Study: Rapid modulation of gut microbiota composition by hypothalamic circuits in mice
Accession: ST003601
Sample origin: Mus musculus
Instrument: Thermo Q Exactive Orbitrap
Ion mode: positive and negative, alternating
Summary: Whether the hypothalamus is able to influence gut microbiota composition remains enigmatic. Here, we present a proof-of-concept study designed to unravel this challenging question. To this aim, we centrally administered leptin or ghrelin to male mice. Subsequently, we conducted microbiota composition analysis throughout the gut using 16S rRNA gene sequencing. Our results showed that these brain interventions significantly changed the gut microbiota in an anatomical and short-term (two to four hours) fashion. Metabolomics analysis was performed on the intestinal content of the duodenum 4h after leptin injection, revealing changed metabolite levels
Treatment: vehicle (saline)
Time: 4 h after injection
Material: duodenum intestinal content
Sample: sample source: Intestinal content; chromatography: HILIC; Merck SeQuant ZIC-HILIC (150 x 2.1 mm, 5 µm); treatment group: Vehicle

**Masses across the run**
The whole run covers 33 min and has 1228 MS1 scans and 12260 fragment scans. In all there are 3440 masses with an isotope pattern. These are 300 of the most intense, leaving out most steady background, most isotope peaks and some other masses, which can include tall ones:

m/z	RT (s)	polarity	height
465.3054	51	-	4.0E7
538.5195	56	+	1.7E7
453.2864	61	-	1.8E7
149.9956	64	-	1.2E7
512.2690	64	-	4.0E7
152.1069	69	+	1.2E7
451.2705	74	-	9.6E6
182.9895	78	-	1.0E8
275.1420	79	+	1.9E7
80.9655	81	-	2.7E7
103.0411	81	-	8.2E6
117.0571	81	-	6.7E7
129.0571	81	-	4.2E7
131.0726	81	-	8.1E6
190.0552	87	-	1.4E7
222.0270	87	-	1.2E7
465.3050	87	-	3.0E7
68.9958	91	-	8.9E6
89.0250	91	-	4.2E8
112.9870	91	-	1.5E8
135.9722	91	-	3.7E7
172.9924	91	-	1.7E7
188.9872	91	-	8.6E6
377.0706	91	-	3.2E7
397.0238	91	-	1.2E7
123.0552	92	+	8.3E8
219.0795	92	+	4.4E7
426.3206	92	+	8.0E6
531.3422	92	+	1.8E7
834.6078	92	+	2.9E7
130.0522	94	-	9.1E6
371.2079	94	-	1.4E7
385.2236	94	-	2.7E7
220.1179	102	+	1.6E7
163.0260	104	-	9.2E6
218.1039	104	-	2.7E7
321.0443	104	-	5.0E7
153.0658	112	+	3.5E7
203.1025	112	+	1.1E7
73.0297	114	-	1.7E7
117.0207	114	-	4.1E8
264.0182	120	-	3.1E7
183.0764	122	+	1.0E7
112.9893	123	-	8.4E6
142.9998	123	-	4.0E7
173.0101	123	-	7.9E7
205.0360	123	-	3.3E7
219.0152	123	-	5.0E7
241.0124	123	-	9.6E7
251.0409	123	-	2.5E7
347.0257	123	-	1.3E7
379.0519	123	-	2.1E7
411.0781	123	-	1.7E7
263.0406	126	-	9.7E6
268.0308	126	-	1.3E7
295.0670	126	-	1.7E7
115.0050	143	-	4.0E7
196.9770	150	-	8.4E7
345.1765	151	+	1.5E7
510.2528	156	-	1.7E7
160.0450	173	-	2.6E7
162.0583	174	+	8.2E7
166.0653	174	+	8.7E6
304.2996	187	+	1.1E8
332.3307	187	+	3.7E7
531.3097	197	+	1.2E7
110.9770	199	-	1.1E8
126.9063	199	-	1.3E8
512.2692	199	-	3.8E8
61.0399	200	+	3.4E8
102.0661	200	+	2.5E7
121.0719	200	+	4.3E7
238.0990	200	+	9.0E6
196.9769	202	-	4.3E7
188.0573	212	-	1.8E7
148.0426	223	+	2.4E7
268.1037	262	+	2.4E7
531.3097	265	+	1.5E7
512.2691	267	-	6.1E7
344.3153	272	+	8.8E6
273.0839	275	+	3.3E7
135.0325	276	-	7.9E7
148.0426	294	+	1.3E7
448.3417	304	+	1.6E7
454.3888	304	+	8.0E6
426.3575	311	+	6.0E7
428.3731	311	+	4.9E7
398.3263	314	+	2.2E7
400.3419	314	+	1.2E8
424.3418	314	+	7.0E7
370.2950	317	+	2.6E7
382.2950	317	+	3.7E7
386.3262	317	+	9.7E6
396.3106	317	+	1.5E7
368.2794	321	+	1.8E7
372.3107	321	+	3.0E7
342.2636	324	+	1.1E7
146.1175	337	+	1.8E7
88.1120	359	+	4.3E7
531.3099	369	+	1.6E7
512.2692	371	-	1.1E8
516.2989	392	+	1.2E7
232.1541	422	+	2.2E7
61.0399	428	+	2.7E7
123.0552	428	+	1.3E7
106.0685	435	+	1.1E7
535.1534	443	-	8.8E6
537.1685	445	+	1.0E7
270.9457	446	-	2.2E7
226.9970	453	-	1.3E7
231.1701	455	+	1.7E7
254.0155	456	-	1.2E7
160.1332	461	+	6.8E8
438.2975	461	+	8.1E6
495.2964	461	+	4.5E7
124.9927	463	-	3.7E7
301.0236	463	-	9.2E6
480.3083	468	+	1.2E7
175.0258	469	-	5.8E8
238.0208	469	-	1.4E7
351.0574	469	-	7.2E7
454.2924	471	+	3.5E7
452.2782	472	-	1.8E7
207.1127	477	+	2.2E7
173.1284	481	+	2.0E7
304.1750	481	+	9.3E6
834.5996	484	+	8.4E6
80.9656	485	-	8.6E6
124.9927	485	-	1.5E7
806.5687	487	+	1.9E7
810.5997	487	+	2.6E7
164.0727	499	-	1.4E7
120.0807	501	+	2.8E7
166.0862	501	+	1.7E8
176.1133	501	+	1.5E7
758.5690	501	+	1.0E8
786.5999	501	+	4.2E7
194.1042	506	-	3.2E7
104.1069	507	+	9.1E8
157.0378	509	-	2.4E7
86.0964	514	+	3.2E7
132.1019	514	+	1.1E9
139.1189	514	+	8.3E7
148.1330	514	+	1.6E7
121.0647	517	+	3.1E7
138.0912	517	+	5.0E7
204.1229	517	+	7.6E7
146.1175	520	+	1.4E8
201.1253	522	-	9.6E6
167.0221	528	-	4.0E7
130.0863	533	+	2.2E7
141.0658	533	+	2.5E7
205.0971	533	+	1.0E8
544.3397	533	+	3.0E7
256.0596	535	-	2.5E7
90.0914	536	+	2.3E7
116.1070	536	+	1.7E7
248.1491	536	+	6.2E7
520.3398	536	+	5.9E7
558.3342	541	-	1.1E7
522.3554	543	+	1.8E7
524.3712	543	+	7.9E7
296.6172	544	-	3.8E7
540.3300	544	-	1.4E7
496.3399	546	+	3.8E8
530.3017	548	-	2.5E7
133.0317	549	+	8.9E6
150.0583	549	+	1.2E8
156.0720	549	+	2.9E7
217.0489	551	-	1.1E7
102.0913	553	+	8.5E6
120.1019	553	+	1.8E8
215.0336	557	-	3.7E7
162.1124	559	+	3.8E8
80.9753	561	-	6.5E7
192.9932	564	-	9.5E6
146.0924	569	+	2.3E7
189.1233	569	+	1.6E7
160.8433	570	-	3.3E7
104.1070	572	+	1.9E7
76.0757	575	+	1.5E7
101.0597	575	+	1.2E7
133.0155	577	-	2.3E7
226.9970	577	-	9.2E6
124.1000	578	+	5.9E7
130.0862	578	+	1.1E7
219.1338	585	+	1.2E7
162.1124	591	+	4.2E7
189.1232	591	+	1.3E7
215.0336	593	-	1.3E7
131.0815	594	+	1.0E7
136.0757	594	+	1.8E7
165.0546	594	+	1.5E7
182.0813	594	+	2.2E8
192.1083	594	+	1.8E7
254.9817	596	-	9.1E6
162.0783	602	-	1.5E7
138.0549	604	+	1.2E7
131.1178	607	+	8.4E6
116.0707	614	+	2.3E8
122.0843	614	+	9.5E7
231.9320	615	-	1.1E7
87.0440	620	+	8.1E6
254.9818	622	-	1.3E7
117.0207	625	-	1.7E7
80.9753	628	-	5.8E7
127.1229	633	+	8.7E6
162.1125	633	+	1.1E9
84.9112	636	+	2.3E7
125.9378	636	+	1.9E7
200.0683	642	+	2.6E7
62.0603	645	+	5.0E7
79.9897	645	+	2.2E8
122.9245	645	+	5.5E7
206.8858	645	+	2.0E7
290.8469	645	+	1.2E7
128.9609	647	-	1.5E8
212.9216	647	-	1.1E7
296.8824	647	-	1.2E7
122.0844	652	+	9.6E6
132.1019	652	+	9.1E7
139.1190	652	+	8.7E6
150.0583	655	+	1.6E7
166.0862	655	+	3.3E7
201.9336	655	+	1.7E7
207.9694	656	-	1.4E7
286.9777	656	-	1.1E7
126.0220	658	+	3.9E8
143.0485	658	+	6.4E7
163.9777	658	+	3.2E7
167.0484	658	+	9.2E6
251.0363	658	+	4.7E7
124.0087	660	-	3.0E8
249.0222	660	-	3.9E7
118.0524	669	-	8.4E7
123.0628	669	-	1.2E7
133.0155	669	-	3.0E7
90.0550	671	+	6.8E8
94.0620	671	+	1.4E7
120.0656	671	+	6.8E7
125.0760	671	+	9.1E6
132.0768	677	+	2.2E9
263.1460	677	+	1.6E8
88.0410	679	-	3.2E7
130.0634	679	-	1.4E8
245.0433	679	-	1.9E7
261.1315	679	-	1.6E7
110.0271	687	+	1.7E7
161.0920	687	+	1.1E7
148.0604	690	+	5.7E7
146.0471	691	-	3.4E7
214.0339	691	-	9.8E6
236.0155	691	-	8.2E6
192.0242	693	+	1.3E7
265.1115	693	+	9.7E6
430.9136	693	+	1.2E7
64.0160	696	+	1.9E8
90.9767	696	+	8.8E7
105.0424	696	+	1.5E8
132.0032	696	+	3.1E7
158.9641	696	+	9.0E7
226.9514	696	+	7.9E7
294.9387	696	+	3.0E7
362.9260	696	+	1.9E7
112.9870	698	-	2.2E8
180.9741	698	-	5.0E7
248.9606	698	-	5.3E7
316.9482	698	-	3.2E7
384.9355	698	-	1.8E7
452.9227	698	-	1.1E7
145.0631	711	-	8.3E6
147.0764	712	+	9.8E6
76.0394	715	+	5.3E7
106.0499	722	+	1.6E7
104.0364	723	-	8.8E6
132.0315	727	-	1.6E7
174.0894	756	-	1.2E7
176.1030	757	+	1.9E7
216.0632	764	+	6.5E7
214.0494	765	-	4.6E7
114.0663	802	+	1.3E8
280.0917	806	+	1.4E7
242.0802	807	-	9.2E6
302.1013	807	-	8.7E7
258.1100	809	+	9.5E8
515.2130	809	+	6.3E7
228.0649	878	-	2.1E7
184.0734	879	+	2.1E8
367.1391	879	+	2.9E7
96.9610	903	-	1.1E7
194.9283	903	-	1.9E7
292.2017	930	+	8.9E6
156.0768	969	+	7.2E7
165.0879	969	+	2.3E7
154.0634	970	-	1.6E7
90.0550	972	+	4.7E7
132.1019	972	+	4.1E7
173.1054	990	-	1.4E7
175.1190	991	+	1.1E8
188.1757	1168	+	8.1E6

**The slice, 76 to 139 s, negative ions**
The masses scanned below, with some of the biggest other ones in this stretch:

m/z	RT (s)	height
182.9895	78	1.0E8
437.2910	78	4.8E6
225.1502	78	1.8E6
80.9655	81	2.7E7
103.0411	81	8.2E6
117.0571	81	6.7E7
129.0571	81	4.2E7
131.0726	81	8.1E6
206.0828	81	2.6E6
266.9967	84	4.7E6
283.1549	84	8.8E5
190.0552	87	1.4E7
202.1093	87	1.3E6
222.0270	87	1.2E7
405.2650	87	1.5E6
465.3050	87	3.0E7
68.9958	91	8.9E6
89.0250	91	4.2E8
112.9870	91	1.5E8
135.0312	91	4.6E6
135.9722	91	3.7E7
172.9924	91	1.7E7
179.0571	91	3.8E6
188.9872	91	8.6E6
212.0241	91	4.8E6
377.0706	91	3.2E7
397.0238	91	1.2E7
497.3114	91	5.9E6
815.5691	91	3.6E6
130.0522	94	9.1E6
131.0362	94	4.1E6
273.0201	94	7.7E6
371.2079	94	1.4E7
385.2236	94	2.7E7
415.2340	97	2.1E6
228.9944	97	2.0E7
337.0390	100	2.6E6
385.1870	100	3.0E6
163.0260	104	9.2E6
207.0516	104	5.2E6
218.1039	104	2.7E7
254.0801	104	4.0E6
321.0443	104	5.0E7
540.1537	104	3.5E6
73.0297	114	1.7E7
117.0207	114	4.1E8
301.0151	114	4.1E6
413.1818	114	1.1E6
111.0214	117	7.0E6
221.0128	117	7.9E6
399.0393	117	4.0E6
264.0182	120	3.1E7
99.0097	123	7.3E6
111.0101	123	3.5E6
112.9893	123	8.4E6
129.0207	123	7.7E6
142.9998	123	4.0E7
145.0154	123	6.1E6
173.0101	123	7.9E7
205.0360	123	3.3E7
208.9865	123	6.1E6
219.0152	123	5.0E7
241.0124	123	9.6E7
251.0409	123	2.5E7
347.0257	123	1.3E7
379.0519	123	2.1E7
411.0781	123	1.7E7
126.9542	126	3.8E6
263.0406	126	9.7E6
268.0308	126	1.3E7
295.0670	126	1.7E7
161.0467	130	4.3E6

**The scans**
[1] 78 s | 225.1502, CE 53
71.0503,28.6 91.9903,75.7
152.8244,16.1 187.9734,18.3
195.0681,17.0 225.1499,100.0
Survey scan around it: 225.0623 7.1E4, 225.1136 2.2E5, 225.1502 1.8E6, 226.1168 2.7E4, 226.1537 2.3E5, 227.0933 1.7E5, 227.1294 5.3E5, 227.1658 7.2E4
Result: Small ions: 71.0503 C4H7O-. Candidate ion formulas, none certain: C13H21O3-, score 0.39. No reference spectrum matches.

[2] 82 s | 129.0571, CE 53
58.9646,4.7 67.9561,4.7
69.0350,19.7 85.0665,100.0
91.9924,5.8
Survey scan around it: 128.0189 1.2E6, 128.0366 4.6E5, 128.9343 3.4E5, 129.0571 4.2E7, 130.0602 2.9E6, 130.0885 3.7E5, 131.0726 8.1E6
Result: Precursor loses CO2 to 85.0665, C2H4O2 to 69.0350. Small ions: 85.0665 C5H9O-, 69.0350 C4H5O-. Formula: undetermined. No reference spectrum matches.

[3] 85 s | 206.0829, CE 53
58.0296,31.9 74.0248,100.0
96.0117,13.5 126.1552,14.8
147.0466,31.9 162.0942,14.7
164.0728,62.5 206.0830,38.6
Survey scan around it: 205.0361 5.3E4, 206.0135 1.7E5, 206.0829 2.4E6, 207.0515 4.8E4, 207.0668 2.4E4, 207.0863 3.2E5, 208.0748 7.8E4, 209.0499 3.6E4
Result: Composition C11H12NO3-; not identified further.
Fragment ions: 58.0296 C2H4NO- | 74.0248 C2H4NO2- | 164.0728 C9H10NO2- | 206.0830 C11H12NO3- (precursor)

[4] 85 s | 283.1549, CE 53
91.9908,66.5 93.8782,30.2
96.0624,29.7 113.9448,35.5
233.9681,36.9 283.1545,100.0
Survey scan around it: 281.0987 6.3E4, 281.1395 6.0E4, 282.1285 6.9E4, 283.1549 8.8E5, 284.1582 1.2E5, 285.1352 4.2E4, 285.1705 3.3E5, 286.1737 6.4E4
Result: Best ion formula, uncertain: C15H23O5-.

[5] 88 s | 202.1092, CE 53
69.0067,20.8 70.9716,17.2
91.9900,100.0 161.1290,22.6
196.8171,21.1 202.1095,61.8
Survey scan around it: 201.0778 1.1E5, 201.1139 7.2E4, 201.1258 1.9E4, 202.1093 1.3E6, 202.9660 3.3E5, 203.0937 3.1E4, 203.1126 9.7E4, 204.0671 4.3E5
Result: Best ion formula, uncertain: C9H16NO4-. This scan alone may not settle the call.

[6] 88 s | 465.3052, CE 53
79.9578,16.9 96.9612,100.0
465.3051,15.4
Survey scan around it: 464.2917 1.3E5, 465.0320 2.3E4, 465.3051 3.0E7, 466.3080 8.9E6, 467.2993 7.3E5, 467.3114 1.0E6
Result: Likely cholesterol sulfate, CC(C)CCCC(C)C1CCC2C3CC=C4CC(OS(=O)(=O)O)CCC4(C)C3CCC12C or a close isomer (C27H46O4S, [M-H]-). This scan alone may not settle the call.
Possible structures for C27H46O4S [M-H]- (probability): cholesterol sulfate, CC(C)CCCC(C)C1CCC2C3CC=C4CC(OS(=O)(=O)O)CCC4(C)C3CCC12C (0.42) | other (0.58)
Fragment ions: 96.9612 HO4S- | 465.3051 C27H45O4S- (precursor)

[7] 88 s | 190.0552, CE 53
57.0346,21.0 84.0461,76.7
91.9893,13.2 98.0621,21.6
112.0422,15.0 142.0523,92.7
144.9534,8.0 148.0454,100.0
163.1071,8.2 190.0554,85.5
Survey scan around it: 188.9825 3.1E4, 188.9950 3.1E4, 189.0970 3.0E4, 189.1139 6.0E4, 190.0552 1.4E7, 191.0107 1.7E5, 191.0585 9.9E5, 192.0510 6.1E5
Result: Precursor loses C2H2O to 148.0454, CH4S to 142.0523. Small ions: 84.0461 C4H6NO-, 57.0346 C3H5O-. Formula: undetermined. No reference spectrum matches.

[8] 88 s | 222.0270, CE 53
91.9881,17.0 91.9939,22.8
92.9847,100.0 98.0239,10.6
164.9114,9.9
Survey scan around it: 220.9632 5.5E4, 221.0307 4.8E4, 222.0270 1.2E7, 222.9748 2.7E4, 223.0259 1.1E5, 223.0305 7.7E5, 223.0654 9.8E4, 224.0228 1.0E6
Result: C7H12NO3S2-; most likely C7H13NO3S2 as [M-H]-. No structure assigned. Likely class: Carboxylic acids and derivatives. This scan alone may not settle the call.
Possible structures for C7H13NO3S2 [M-H]- (probability): 2-acetamido-3-(methylsulfanylmethylsulfanyl)propanoic acid, CSCSCC(NC(C)=O)C(=O)O (0.39) | CCSSCC(NC(C)=O)C(=O)O (in silico) (0.03) | other (0.58)
Fragment ions: 92.9847 C2H5S2-

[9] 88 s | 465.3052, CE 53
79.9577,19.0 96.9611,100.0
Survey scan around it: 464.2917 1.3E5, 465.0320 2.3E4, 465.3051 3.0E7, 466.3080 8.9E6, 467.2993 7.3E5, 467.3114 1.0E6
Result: Likely cholesterol sulfate, CC(C)CCCC(C)C1CCC2C3CC=C4CC(OS(=O)(=O)O)CCC4(C)C3CCC12C or a close isomer (C27H46O4S, [M-H]-). This scan alone may not settle the call.
Possible structures for C27H46O4S [M-H]- (probability): cholesterol sulfate, CC(C)CCCC(C)C1CCC2C3CC=C4CC(OS(=O)(=O)O)CCC4(C)C3CCC12C (0.46) | other (0.54)
Fragment ions: 96.9611 HO4S-

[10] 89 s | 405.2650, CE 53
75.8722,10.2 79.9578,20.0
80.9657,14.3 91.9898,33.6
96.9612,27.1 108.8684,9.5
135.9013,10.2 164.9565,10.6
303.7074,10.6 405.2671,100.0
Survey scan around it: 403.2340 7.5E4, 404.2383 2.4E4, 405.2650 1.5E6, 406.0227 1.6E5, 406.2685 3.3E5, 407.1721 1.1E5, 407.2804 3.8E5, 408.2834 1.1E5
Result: Best ion formula, uncertain: C24H37O5-. This scan alone may not settle the call.

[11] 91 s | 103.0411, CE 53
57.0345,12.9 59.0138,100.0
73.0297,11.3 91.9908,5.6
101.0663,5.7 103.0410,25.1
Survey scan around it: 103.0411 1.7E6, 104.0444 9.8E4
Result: Precursor loses CH2O to 73.0297. Small ions: 73.0297 C3H5O2-, 59.0138 C2H3O2-, 57.0345 C3H5O-. Formula: undetermined. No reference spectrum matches.

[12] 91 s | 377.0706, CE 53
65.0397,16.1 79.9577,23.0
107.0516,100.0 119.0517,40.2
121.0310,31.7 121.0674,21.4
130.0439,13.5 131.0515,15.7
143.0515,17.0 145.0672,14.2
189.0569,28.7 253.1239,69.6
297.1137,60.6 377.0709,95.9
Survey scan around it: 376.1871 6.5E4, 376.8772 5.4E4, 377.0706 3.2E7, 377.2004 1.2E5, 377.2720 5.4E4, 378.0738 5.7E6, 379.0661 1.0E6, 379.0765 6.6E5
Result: C18H17O7S-; most likely C18H18O7S as [M-H]-. No structure assigned.

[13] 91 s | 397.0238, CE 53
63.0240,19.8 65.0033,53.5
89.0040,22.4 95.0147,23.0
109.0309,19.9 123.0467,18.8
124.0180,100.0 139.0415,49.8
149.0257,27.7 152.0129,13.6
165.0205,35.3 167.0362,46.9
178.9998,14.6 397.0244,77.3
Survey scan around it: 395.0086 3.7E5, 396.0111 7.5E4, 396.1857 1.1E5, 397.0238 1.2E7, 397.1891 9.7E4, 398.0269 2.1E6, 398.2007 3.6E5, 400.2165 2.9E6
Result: C16H13O10S-; most likely C16H14O10S as [M-H]-. No structure assigned.

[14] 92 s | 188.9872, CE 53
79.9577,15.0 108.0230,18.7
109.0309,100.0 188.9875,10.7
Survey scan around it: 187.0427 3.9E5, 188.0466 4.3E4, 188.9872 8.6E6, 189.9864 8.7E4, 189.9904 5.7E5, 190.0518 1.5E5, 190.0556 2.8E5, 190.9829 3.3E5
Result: C6H5O5S-; most likely C6H6O5S as [M-H]-. No structure assigned.

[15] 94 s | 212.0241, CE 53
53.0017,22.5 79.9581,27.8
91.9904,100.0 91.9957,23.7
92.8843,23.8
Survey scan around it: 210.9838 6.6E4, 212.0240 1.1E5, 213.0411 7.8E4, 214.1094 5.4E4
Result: Reads as inorganic or metal-containing ion. This scan alone may not settle the call.

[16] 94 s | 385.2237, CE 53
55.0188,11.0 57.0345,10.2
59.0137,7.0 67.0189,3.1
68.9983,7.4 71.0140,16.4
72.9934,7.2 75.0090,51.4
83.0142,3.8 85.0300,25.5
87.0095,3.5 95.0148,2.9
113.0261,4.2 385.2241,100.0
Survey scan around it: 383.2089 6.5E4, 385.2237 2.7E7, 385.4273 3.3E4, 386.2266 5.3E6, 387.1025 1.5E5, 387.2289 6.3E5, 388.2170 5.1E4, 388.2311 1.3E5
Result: Best ion formula, uncertain: C20H33O7-.
Fragment ions: 55.0188 C3H3O- | 57.0345 C3H5O- | 59.0137 C2H3O2- | 67.0189 C4H3O- | 68.9983 C3HO2- | 71.0140 C3H3O2- | 72.9934 C2HO3- | 75.0090 C2H3O3- | 83.0142 C4H3O2- | 85.0300 C4H5O2- | 87.0095 C3H3O3- | 95.0148 C5H3O2- | 385.2241 C20H33O7- (precursor)

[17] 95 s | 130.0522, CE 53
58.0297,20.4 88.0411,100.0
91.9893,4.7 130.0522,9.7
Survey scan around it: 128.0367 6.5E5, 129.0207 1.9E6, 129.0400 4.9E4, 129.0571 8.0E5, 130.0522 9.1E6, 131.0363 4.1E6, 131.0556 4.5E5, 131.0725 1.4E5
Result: Precursor loses C2H2O to 88.0411. Small ions: 58.0297 C2H4NO-. Formula: undetermined. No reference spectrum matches.

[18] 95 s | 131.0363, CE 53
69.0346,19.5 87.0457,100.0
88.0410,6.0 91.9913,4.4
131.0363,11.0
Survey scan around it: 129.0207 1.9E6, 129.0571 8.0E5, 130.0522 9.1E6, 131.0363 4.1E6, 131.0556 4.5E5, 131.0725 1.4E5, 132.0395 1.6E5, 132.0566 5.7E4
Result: Precursor loses CO2 to 87.0457. Small ions: 87.0457 C4H7O2-, 69.0346 C4H5O-. Formula: undetermined. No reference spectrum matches.

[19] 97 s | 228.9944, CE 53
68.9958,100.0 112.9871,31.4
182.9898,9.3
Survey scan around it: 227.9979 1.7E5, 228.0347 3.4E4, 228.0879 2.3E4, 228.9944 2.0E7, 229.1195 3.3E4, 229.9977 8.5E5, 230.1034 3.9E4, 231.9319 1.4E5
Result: Best ion formula, uncertain: C4H3F6O4-.
Fragment ions: 68.9958 CF3- | 182.9898 C3HF6O2-

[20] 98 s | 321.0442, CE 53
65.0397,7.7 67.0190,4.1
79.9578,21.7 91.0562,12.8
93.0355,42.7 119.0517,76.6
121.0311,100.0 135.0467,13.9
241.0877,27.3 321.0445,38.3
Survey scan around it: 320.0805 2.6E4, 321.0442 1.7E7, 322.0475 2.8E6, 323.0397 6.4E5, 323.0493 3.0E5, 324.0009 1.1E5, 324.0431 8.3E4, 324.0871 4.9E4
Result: Composition C15H13O6S-; not identified further.

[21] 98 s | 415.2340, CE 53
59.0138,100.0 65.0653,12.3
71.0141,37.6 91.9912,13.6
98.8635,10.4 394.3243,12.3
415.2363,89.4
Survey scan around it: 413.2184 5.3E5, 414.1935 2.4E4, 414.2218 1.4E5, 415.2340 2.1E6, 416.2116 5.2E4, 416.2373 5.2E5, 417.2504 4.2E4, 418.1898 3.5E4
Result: Best ion formula, uncertain: C21H35O8-.
Fragment ions: 59.0138 C2H3O2- | 71.0141 C3H3O2- | 415.2363 C21H35O8- (precursor)

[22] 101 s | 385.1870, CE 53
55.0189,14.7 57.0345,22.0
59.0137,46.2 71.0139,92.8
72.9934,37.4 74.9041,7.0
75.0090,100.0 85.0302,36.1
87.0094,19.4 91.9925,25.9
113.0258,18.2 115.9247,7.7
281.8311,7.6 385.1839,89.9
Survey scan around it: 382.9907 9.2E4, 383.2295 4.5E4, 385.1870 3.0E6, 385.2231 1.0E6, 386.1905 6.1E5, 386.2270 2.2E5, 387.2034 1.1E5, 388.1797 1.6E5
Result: Candidate ion formulas, none certain: C19H29O8-, score 0.89. Top candidate: [M-H]- of C19H30O8. Under C19H29O8-: assigned ions: 87.0094 C3H3O3-, 85.0302 C4H5O2-, 75.0090 C2H3O3-, 72.9934 C2HO3-, 71.0139 C3H3O2-, 59.0137 C2H3O2-, 57.0345 C3H5O-, 55.0189 C3H3O-. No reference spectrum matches.

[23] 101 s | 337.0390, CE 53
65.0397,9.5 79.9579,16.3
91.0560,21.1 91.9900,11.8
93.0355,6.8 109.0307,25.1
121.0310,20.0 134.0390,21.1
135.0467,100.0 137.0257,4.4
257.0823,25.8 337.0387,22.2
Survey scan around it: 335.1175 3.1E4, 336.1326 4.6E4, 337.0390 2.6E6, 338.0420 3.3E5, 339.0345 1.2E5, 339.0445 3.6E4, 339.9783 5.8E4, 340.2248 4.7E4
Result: C15H13O7S-; most likely C15H14O7S as [M-H]-. No structure assigned.

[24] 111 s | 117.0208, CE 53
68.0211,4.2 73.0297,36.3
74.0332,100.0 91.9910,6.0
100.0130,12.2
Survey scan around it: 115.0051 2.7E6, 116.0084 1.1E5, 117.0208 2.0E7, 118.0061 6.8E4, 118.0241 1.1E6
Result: Reads as inorganic or metal-containing ion. This scan alone may not settle the call.

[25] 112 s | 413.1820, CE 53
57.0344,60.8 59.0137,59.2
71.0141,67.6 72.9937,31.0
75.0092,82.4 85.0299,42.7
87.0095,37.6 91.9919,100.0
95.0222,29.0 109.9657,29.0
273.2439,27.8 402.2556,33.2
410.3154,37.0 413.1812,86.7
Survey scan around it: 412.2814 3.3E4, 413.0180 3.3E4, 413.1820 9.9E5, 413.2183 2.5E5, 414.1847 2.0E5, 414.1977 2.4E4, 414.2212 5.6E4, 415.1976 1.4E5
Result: Best ion formula, uncertain: C20H29O9-.
Fragment ions: 57.0344 C3H5O- | 59.0137 C2H3O2- | 71.0141 C3H3O2- | 72.9937 C2HO3- | 75.0092 C2H3O3- | 85.0299 C4H5O2- | 87.0095 C3H3O3- | 413.1812 C20H29O9- (precursor)

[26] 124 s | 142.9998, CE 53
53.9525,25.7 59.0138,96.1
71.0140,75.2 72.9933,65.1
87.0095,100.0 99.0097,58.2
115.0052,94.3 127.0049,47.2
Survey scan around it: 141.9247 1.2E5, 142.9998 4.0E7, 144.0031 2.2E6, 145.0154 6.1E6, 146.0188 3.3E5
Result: Reads as inorganic or metal-containing ion. This scan alone may not settle the call.

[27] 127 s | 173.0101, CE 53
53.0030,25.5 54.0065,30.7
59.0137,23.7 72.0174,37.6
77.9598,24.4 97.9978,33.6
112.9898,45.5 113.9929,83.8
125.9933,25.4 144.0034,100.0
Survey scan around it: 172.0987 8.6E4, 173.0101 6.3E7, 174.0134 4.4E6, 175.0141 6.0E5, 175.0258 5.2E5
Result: Precursor loses C2H4O2 to 112.9898. Small ions: 59.0137 C2H3O2-. Formula: undetermined. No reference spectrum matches.

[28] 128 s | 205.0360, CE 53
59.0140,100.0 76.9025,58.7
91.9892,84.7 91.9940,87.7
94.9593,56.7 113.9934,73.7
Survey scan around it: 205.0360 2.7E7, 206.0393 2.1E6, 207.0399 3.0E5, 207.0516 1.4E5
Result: Best ion formula, uncertain: C7H9O7-. Another ion of the same compound would help confirm this. Some main peaks are unassigned, so the spectrum may be mixed.

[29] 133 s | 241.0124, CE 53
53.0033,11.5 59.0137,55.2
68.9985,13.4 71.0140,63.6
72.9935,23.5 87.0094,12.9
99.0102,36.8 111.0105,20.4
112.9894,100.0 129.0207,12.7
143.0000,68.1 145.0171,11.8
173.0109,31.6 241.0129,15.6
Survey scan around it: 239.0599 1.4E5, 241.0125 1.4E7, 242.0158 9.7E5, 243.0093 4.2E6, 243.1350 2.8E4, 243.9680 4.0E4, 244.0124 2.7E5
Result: Elutes with scan 28, and the two masses fit one molecule, C7H10O7, as [M-H]- there and [M+Cl]- here. So this ion is probably C7H10ClO7-.

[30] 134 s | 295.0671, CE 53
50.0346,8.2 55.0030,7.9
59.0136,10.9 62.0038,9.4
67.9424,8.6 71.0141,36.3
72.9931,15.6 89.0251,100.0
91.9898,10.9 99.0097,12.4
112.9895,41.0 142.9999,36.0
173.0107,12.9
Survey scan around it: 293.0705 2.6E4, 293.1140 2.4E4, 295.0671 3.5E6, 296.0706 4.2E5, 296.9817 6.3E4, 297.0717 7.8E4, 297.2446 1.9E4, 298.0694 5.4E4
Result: C10H15O10-; most likely C10H16O10 as [M-H]-. No structure assigned.
Fragment ions: 59.0136 C2H3O2- | 71.0141 C3H3O2- | 72.9931 C2HO3- | 89.0251 C3H5O3- | 99.0097 C4H3O3-

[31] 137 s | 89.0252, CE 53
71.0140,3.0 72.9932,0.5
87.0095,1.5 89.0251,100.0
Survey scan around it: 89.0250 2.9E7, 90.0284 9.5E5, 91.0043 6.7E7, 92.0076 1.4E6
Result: C3H5O3-; most likely C3H6O3 as [M-H]-. No structure assigned.
Possible structures for C3H6O3 [M-H]- (probability): Lactic acid, CC(O)C(=O)O (0.24) | 1,1-dihydroxypropan-2-one, CC(=O)C(O)O (0.08) | Dihydroxyacetone, O=C(CO)CO (0.06) | prop-2-ene-1,1,2-triol, C=C(O)C(O)O (0.05) | 3,3-dihydroxypropanal, O=CCC(O)O (0.04) | other (0.53)
Fragment ions: 71.0140 C3H3O2- | 72.9932 C2HO3- | 89.0251 C3H5O3- (precursor)

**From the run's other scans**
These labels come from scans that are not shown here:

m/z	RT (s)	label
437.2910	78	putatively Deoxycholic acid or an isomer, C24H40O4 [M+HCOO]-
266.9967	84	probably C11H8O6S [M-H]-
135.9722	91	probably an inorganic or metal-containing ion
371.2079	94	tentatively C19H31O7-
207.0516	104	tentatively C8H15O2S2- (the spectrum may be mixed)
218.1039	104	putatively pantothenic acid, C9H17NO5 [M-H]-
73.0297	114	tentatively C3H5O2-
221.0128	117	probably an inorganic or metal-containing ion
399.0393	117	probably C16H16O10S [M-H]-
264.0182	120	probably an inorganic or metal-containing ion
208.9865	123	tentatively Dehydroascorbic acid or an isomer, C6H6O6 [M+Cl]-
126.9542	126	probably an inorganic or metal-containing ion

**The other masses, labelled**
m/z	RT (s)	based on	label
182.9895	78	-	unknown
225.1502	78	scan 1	unknown
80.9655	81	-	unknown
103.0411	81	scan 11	unknown
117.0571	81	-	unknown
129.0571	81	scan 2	unknown
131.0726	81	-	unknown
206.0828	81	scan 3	C11H12NO3-
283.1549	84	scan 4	tentatively C15H23O5-
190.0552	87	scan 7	unknown
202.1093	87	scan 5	tentatively C9H16NO4-
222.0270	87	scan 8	probably C7H13NO3S2 [M-H]-
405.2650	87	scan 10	tentatively C24H37O5-
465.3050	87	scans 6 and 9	likely cholesterol sulfate or an isomer, C27H46O4S [M-H]-
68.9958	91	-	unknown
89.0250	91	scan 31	probably C3H6O3 [M-H]-
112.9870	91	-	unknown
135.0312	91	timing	probably [M+HCOO]- of the molecule that gives 89.0250 (C3H6O3)
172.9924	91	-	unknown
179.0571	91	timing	probably [2M-H]- of the molecule that gives 89.0250 (C3H6O3)
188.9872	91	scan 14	probably C6H6O5S [M-H]-
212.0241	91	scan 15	probably an inorganic or metal-containing ion
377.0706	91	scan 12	probably C18H18O7S [M-H]-
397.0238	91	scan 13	probably C16H14O10S [M-H]-
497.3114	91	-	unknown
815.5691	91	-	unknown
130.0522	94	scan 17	unknown
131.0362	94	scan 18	unknown
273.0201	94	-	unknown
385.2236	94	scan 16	tentatively C20H33O7-
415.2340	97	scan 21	tentatively C21H35O8-
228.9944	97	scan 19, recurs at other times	tentatively C4H3F6O4- (perhaps background, or a peak's tail)
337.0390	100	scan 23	probably C15H14O7S [M-H]-
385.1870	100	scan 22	unknown
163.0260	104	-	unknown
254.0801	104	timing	probably [M+Cl]- of the molecule that gives 218.1039 (putatively pantothenic acid)
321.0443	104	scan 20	probably C15H13O6S-
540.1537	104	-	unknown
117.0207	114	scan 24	probably an inorganic or metal-containing ion
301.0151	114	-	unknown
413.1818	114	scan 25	tentatively C20H29O9-
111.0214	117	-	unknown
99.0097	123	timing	probably an in-source fragment of the molecule that gives 295.0670 (C10H16O10)
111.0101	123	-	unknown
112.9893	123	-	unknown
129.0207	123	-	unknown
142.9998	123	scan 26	probably an inorganic or metal-containing ion
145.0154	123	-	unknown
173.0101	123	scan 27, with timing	probably [M-H]- of the molecule that gives 208.9865 (tentatively Dehydroascorbic acid or an isomer)
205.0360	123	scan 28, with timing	probably [M-H]- of the molecule that gives 241.0124 (tentatively C7H10O7)
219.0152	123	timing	probably [M+HCOO]- of the molecule that gives 208.9865 (tentatively Dehydroascorbic acid or an isomer)
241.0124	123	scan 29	tentatively C7H10ClO7-, which with 205.0360, 251.0409, 268.0308 and 411.0781 fits [M+Cl]- of C7H10O7
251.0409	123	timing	probably [M+HCOO]- of the molecule that gives 241.0124 (tentatively C7H10O7)
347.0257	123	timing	probably [2M-H]- of the molecule that gives 208.9865 (tentatively Dehydroascorbic acid or an isomer)
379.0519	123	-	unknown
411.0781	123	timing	probably [2M-H]- of the molecule that gives 241.0124 (tentatively C7H10O7)
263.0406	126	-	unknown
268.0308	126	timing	probably [M+NO3]- of the molecule that gives 241.0124 (tentatively C7H10O7)
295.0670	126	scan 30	probably C10H16O10 [M-H]-
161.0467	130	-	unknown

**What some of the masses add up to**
- At 91 s, 3 masses probably come from one molecule, C3H6O3: 89.0250 [M-H]-, 135.0312 [M+HCOO]- and 179.0571 [2M-H]-.
- At 104 s, 2 masses probably come from one molecule, putatively pantothenic acid (C9H17NO5): 218.1039 [M-H]- and 254.0801 [M+Cl]-.
- At 123 s, 4 masses probably come from one molecule, tentatively Dehydroascorbic acid or an isomer (C6H6O6): 208.9865 [M+Cl]-, 173.0101 [M-H]-, 219.0152 [M+HCOO]- and 347.0257 [2M-H]-.
- At 123 s, 5 masses probably come from one molecule, C7H10O7: 241.0124 [M+Cl]-, 205.0360 [M-H]-, 251.0409 [M+HCOO]-, 268.0308 [M+NO3]- and 411.0781 [2M-H]-.
- At 126 s, 2 masses probably come from one molecule, C10H16O10: 295.0670 [M-H]- and 99.0097 fragment.